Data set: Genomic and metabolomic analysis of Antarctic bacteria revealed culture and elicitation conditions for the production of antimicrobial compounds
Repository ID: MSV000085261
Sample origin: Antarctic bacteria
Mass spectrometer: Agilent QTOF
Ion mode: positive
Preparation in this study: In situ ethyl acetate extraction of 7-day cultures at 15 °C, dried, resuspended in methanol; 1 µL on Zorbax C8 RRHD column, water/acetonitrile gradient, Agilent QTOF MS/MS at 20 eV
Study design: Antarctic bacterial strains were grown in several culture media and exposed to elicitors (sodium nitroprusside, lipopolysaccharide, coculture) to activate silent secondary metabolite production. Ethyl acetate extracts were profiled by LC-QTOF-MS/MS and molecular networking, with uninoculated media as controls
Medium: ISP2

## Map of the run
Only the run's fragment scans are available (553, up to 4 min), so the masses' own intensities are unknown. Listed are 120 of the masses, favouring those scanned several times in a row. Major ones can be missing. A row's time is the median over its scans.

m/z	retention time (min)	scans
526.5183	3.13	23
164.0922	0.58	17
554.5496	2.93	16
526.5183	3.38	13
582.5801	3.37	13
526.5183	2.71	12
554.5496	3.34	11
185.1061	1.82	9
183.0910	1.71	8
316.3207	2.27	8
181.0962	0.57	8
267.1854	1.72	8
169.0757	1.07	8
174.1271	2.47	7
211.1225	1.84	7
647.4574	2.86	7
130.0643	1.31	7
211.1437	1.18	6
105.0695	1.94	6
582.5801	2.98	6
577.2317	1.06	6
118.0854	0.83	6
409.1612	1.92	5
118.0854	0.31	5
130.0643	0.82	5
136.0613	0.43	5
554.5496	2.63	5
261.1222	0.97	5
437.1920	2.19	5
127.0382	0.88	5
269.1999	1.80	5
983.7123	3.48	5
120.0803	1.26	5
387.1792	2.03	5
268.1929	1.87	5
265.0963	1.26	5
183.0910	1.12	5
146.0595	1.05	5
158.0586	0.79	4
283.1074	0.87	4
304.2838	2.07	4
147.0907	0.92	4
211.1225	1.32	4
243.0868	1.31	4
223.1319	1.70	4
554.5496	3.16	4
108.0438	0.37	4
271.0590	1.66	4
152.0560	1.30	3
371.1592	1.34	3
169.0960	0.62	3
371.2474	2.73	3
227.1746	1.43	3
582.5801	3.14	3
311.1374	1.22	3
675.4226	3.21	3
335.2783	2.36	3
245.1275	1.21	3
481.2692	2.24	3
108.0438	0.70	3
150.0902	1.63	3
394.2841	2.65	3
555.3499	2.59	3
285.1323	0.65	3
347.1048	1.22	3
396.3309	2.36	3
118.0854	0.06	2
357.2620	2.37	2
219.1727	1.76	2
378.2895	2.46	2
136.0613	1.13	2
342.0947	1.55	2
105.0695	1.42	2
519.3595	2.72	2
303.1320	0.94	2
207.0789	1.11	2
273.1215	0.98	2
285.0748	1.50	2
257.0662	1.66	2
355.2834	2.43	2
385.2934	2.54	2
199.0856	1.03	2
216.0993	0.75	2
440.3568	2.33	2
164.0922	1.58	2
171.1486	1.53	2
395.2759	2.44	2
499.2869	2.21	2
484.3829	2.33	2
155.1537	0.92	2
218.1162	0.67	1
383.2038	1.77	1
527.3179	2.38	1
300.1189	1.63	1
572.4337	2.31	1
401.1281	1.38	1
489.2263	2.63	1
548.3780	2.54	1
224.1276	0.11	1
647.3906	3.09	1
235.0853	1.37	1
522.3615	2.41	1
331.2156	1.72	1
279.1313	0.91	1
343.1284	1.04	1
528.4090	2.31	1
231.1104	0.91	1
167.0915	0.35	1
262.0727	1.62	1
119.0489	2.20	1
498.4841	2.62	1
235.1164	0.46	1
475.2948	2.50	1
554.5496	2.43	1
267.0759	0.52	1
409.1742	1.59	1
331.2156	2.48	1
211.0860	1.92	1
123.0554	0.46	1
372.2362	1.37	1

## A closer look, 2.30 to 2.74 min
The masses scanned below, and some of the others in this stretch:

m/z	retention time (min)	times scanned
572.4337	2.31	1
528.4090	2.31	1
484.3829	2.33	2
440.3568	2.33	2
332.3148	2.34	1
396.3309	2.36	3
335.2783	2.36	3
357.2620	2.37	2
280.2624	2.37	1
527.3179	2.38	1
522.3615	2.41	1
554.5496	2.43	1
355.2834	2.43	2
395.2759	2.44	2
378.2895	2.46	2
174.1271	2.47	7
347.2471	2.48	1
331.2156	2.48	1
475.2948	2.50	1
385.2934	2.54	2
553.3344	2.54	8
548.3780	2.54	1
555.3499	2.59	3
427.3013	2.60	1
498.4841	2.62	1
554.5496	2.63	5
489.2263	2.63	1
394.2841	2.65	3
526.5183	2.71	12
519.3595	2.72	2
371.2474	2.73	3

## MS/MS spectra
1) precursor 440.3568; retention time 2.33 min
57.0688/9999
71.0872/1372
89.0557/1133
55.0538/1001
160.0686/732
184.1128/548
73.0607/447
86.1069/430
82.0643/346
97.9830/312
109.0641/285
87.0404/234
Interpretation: Ion C22H50NO7+, likely [M+NH4]+ of C22H46O7; structure open. Likely class: Organooxygen compounds.
Annotated peaks: 55.0538 C4H7+; 57.0688 C4H9+
Candidates for C22H46O7 [M+NH4]+, with the chance of each: CCCCCCCCCCOCCOCCOCCOCCOCCOCCO: 0.50; not listed: 0.50

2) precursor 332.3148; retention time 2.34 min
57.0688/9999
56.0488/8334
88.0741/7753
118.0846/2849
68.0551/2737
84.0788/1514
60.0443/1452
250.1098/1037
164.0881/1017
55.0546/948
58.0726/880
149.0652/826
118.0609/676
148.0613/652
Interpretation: Composition C19H42NO3+; not identified further. Likely class: Organonitrogen compounds.
Annotated peaks: 55.0546 C4H7+; 56.0488 C3H6N+; 57.0688 C4H9+; 60.0443 C2H6NO+; 88.0741 C4H10NO+; 118.0846 C5H12NO2+
Candidates for C19H41NO3 [M+H]+, with the chance of each: CCCCCCCCCCCCCCC[N+]([O-])(CCO)CCO (in silico): 0.13; 2-[3-dodecoxypropyl(2-hydroxyethyl)amino]ethanol, CCCCCCCCCCCCOCCCN(CCO)CCO: 0.04; CCCCCCCCCCCCCCOCN(CCO)CCO (in silico): 0.03; not listed: 0.80

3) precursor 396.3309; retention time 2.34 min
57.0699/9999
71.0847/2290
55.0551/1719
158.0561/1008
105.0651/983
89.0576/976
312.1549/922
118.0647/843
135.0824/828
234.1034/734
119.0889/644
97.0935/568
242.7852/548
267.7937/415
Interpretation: Ion C20H46NO6+, likely [M+NH4]+ of C20H42O6; structure open. This scan alone may not settle the call.
Annotated peaks: 55.0551 C4H7+; 57.0699 C4H9+; 71.0847 C5H11+
Candidates for C20H42O6 [M+NH4]+, with the chance of each: 2-[2-[2-[2-(2-decoxyethoxy)ethoxy]ethoxy]ethoxy]ethanol, CCCCCCCCCCOCCOCCOCCOCCOCCO: 0.27; 2-[2-[12-[2-(2-hydroxyethoxy)ethoxy]dodecoxy]ethoxy]ethanol, OCCOCCOCCCCCCCCCCCCOCCOCCO: 0.06; not listed: 0.67

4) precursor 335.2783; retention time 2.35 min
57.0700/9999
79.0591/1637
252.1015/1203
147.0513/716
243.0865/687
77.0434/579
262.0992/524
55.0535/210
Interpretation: Ion C18H39O5+, likely [M+H]+ of C18H38O5; structure open. Likely class: Organooxygen compounds. This scan alone may not settle the call.
Annotated peaks: 57.0700 C4H9+
Candidates for C18H38O5 [M+H]+, with the chance of each: 2-[2-[2-(2-decoxyethoxy)ethoxy]ethoxy]ethanol, CCCCCCCCCCOCCOCCOCCOCCO: 0.42; 2-[2-[2-[2-(3-methylnonoxy)ethoxy]ethoxy]ethoxy]ethanol, CCCCCCC(C)CCOCCOCCOCCOCCO: 0.05; not listed: 0.53

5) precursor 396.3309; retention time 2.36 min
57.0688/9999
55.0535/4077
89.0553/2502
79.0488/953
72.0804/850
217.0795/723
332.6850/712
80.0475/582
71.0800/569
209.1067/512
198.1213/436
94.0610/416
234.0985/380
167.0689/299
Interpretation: Ion C20H46NO6+, likely [M+NH4]+ of C20H42O6; structure open. Likely class: Organooxygen compounds. This scan alone may not settle the call.
Annotated peaks: 55.0535 C4H7+; 57.0688 C4H9+
Candidates for C20H42O6 [M+NH4]+, with the chance of each: 2-[2-[2-[2-(2-decoxyethoxy)ethoxy]ethoxy]ethoxy]ethanol, CCCCCCCCCCOCCOCCOCCOCCOCCO: 0.27; CCCCCCC(C)CCOCCOCCOCCOCCOCCO: 0.04; not listed: 0.69

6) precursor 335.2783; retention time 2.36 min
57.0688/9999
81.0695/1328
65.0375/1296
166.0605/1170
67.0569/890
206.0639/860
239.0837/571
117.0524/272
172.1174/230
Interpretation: Ion C18H39O5+, likely [M+H]+ of C18H38O5; structure open. Likely class: Organooxygen compounds. This scan alone may not settle the call.
Annotated peaks: 57.0688 C4H9+; 65.0375 C5H5+; 81.0695 C6H9+
Candidates for C18H38O5 [M+H]+, with the chance of each: 2-[2-[2-(2-decoxyethoxy)ethoxy]ethoxy]ethanol, CCCCCCCCCCOCCOCCOCCOCCO: 0.42; 2-[2-[2-[2-(3-methylnonoxy)ethoxy]ethoxy]ethoxy]ethanol, CCCCCCC(C)CCOCCOCCOCCOCCO: 0.05; not listed: 0.53

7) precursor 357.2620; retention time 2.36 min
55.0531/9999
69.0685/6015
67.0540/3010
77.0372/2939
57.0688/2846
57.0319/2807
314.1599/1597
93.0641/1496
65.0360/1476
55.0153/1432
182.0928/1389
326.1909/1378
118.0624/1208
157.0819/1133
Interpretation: Comes out with scan 4, and together they fit one molecule, C18H38O5, as [M+H]+ there and [M+Na]+ here. From this scan alone: Ion C20H37O5+, likely [M+H]+ of C20H36O5; structure open.
Annotated peaks: 55.0531 C4H7+; 57.0319 C3H5O+; 57.0688 C4H9+; 67.0540 C5H7+; 69.0685 C5H9+; 77.0372 C6H5+

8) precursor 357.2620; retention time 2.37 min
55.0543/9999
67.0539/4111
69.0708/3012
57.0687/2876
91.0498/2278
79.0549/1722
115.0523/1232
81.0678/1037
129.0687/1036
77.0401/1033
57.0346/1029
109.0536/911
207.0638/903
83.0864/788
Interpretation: Appears at about the same time as scan 4, and the two masses fit one molecule, C18H38O5, as [M+H]+ there and [M+Na]+ here. Going by this scan only: Ion C20H37O5+, likely [M+H]+ of C20H36O5; structure open.
Annotated peaks: 55.0543 C4H7+; 57.0346 C3H5O+; 57.0687 C4H9+; 67.0539 C5H7+; 69.0708 C5H9+; 79.0549 C6H7+; 83.0864 C6H11+; 115.0523 C9H7+; 129.0687 C10H9+

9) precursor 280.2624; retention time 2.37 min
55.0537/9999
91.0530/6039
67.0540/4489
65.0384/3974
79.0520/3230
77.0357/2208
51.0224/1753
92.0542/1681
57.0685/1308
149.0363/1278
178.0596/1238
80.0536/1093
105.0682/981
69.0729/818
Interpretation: Composition C18H34NO+; not identified further.
Annotated peaks: 51.0224 C4H3+; 55.0537 C4H7+; 57.0685 C4H9+; 65.0384 C5H5+; 67.0540 C5H7+; 91.0530 C7H7+; 105.0682 C8H9+

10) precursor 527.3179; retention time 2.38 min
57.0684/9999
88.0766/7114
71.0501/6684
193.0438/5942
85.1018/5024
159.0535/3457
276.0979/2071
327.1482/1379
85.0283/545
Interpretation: Ion C26H48NaO9+, likely [M+Na]+ of C26H48O9; structure open. Another ion of the same compound would help confirm this.
Annotated peaks: 57.0684 C4H9+; 71.0501 C4H7O+; 85.0283 C4H5O2+; 85.1018 C6H13+

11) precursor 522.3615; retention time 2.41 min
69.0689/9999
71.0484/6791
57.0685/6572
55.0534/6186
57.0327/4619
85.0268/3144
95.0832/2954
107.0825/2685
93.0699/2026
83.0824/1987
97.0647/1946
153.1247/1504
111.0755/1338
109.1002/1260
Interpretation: Appears at about the same time as scan 10, and together they fit one molecule, C26H48O9, as [M+Na]+ there and [M+NH4]+ here. The ion is then C26H52NO9+.
Annotated peaks: 55.0534 C4H7+; 57.0327 C3H5O+; 57.0685 C4H9+; 69.0689 C5H9+; 71.0484 C4H7O+; 85.0268 C4H5O2+; 93.0699 C7H9+; 97.0647 C6H9O+; 109.1002 C8H13+

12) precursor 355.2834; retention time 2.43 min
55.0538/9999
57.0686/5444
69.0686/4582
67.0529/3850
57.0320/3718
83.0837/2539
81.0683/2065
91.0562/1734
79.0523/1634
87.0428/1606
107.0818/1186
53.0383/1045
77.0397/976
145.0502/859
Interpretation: Composition C21H39O4+; not identified further.
Annotated peaks: 53.0383 C4H5+; 55.0538 C4H7+; 57.0320 C3H5O+; 57.0686 C4H9+; 67.0529 C5H7+; 69.0686 C5H9+; 77.0397 C6H5+; 79.0523 C6H7+; 81.0683 C6H9+; 83.0837 C6H11+; 87.0428 C4H7O2+; 145.0502 C6H9O4+

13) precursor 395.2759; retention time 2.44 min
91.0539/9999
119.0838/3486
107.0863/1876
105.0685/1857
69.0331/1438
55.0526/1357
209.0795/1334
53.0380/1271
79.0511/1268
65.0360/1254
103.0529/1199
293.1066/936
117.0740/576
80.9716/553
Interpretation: Ion formula probably C23H39O5+. This scan alone may not settle the call.
Annotated peaks: 53.0380 C4H5+; 55.0526 C4H7+; 69.0331 C4H5O+; 91.0539 C7H7+; 103.0529 C8H7+; 105.0685 C8H9+; 107.0863 C8H11+; 119.0838 C9H11+; 209.0795 C11H13O4+
Candidates for C23H38O5 [M+H]+, with the chance of each: Gemeprost, CCCCC(C)(C)C(O)C=CC1C(O)CC(=O)C1CCCCC=CC(=O)OC: 0.26; not listed: 0.74

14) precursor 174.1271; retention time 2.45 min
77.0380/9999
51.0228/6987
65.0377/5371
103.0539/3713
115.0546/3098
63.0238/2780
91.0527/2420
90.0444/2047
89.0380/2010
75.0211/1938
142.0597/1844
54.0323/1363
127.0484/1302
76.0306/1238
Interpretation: [M+H]+ of C12H15N; best candidate, uncertain: 2,2,4-Trimethyl-1,2-dihydroquinoline, CC1=CC(C)(C)Nc2ccccc21.
Annotated peaks: 51.0228 C4H3+; 54.0323 C3H4N+; 63.0238 C5H3+; 65.0377 C5H5+; 77.0380 C6H5+ (loss of C6H11N); 89.0380 C7H5+ (loss of C5H11N); 91.0527 C7H7+ (loss of C5H9N); 103.0539 C8H7+ (loss of C4H9N); 115.0546 C9H7+ (loss of C3H9N)
Candidates for C12H15N [M+H]+, with the chance of each: 2,2,4-Trimethyl-1,2-dihydroquinoline, CC1=CC(C)(C)Nc2ccccc21: 0.55; not listed: 0.45

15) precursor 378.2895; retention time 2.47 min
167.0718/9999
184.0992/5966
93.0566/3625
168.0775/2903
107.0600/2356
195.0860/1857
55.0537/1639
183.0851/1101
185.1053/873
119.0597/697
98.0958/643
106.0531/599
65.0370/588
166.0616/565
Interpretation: By mass alone: 98.0958 C6H12N+, 55.0537 C4H7+.

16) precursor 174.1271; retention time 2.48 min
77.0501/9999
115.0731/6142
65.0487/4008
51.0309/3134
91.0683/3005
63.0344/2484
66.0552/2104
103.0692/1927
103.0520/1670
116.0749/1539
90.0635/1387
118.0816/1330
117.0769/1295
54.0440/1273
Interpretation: Composition C12H16N+; not identified further. This scan alone may not settle the call. Some main peaks are unassigned, so the spectrum may be mixed.

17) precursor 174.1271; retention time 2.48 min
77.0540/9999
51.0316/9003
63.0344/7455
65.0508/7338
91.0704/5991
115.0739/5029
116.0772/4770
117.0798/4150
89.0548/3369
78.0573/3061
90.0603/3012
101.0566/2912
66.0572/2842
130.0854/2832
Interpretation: Composition C12H16N+; not identified further. This scan alone may not settle the call. Some main peaks are unassigned, so the spectrum may be mixed.

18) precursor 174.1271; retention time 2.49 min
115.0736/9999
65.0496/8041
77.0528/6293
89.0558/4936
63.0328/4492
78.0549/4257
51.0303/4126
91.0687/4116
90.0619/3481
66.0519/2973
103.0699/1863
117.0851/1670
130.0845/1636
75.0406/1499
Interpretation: Composition C12H16N+; not identified further. This scan alone may not settle the call. Some main peaks are unassigned, so the spectrum may be mixed.

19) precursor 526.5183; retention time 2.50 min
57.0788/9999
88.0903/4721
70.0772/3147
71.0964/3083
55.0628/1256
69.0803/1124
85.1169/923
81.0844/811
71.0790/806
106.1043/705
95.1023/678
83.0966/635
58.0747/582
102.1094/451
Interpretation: Composition C33H68NO3+; not identified further. This scan alone may not settle the call. Some main peaks are unassigned, so the spectrum may be mixed.

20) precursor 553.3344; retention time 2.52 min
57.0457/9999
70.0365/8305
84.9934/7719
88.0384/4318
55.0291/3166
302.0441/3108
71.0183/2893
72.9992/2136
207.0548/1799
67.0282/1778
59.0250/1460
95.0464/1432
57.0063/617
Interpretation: Ion formula probably C31H45N4O5+.
Annotated peaks: 55.0291 C2H3N2+; 57.0457 C2H5N2+; 67.0282 C3H3N2+; 88.0384 C3H6NO2+; 207.0548 C13H7N2O+

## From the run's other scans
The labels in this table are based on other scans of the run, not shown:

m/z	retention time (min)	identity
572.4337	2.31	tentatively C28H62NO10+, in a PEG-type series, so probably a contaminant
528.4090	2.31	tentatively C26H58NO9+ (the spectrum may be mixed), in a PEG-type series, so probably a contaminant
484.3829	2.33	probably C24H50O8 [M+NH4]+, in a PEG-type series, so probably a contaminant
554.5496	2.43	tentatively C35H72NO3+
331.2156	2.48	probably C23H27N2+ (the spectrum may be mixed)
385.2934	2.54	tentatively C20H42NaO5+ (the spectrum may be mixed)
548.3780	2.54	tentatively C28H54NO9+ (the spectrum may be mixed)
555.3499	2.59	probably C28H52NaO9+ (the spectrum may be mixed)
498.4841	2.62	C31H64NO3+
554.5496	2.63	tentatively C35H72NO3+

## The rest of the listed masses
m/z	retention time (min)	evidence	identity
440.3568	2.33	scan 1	probably C22H46O7 [M+NH4]+, in a PEG-type series, so probably a contaminant
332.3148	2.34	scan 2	C19H42NO3+
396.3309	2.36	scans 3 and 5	probably C20H42O6 [M+NH4]+, in a PEG-type series, so probably a contaminant
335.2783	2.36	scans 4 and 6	probably C18H38O5 [M+H]+
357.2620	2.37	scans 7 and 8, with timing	probably C20H36O5 [M+H]+, though it may just be [M+Na]+ of the molecule that gives 335.2783 (C18H38O5)
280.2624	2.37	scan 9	C18H34NO+
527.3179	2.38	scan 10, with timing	probably [M+Na]+ of the molecule that gives 522.3615 (C26H48O9)
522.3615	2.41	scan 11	probably C26H48O9 [M+NH4]+
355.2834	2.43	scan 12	C21H39O4+
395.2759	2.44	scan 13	tentatively C23H39O5+
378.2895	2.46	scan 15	unlabelled
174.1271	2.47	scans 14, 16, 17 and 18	tentatively 2,2,4-Trimethyl-1,2-dihydroquinoline, C12H15N [M+H]+, usually a lab contaminant
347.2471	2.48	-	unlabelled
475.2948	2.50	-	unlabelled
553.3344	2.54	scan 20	tentatively C31H45N4O5+
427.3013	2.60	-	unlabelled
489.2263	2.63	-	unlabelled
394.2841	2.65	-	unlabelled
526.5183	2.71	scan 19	probably C33H68NO3+ (the spectrum may be mixed)
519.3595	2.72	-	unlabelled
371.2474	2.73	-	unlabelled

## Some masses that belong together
- At 2.41 min, 2 masses probably come from one molecule, C26H48O9: 522.3615 [M+NH4]+ and 527.3179 [M+Na]+.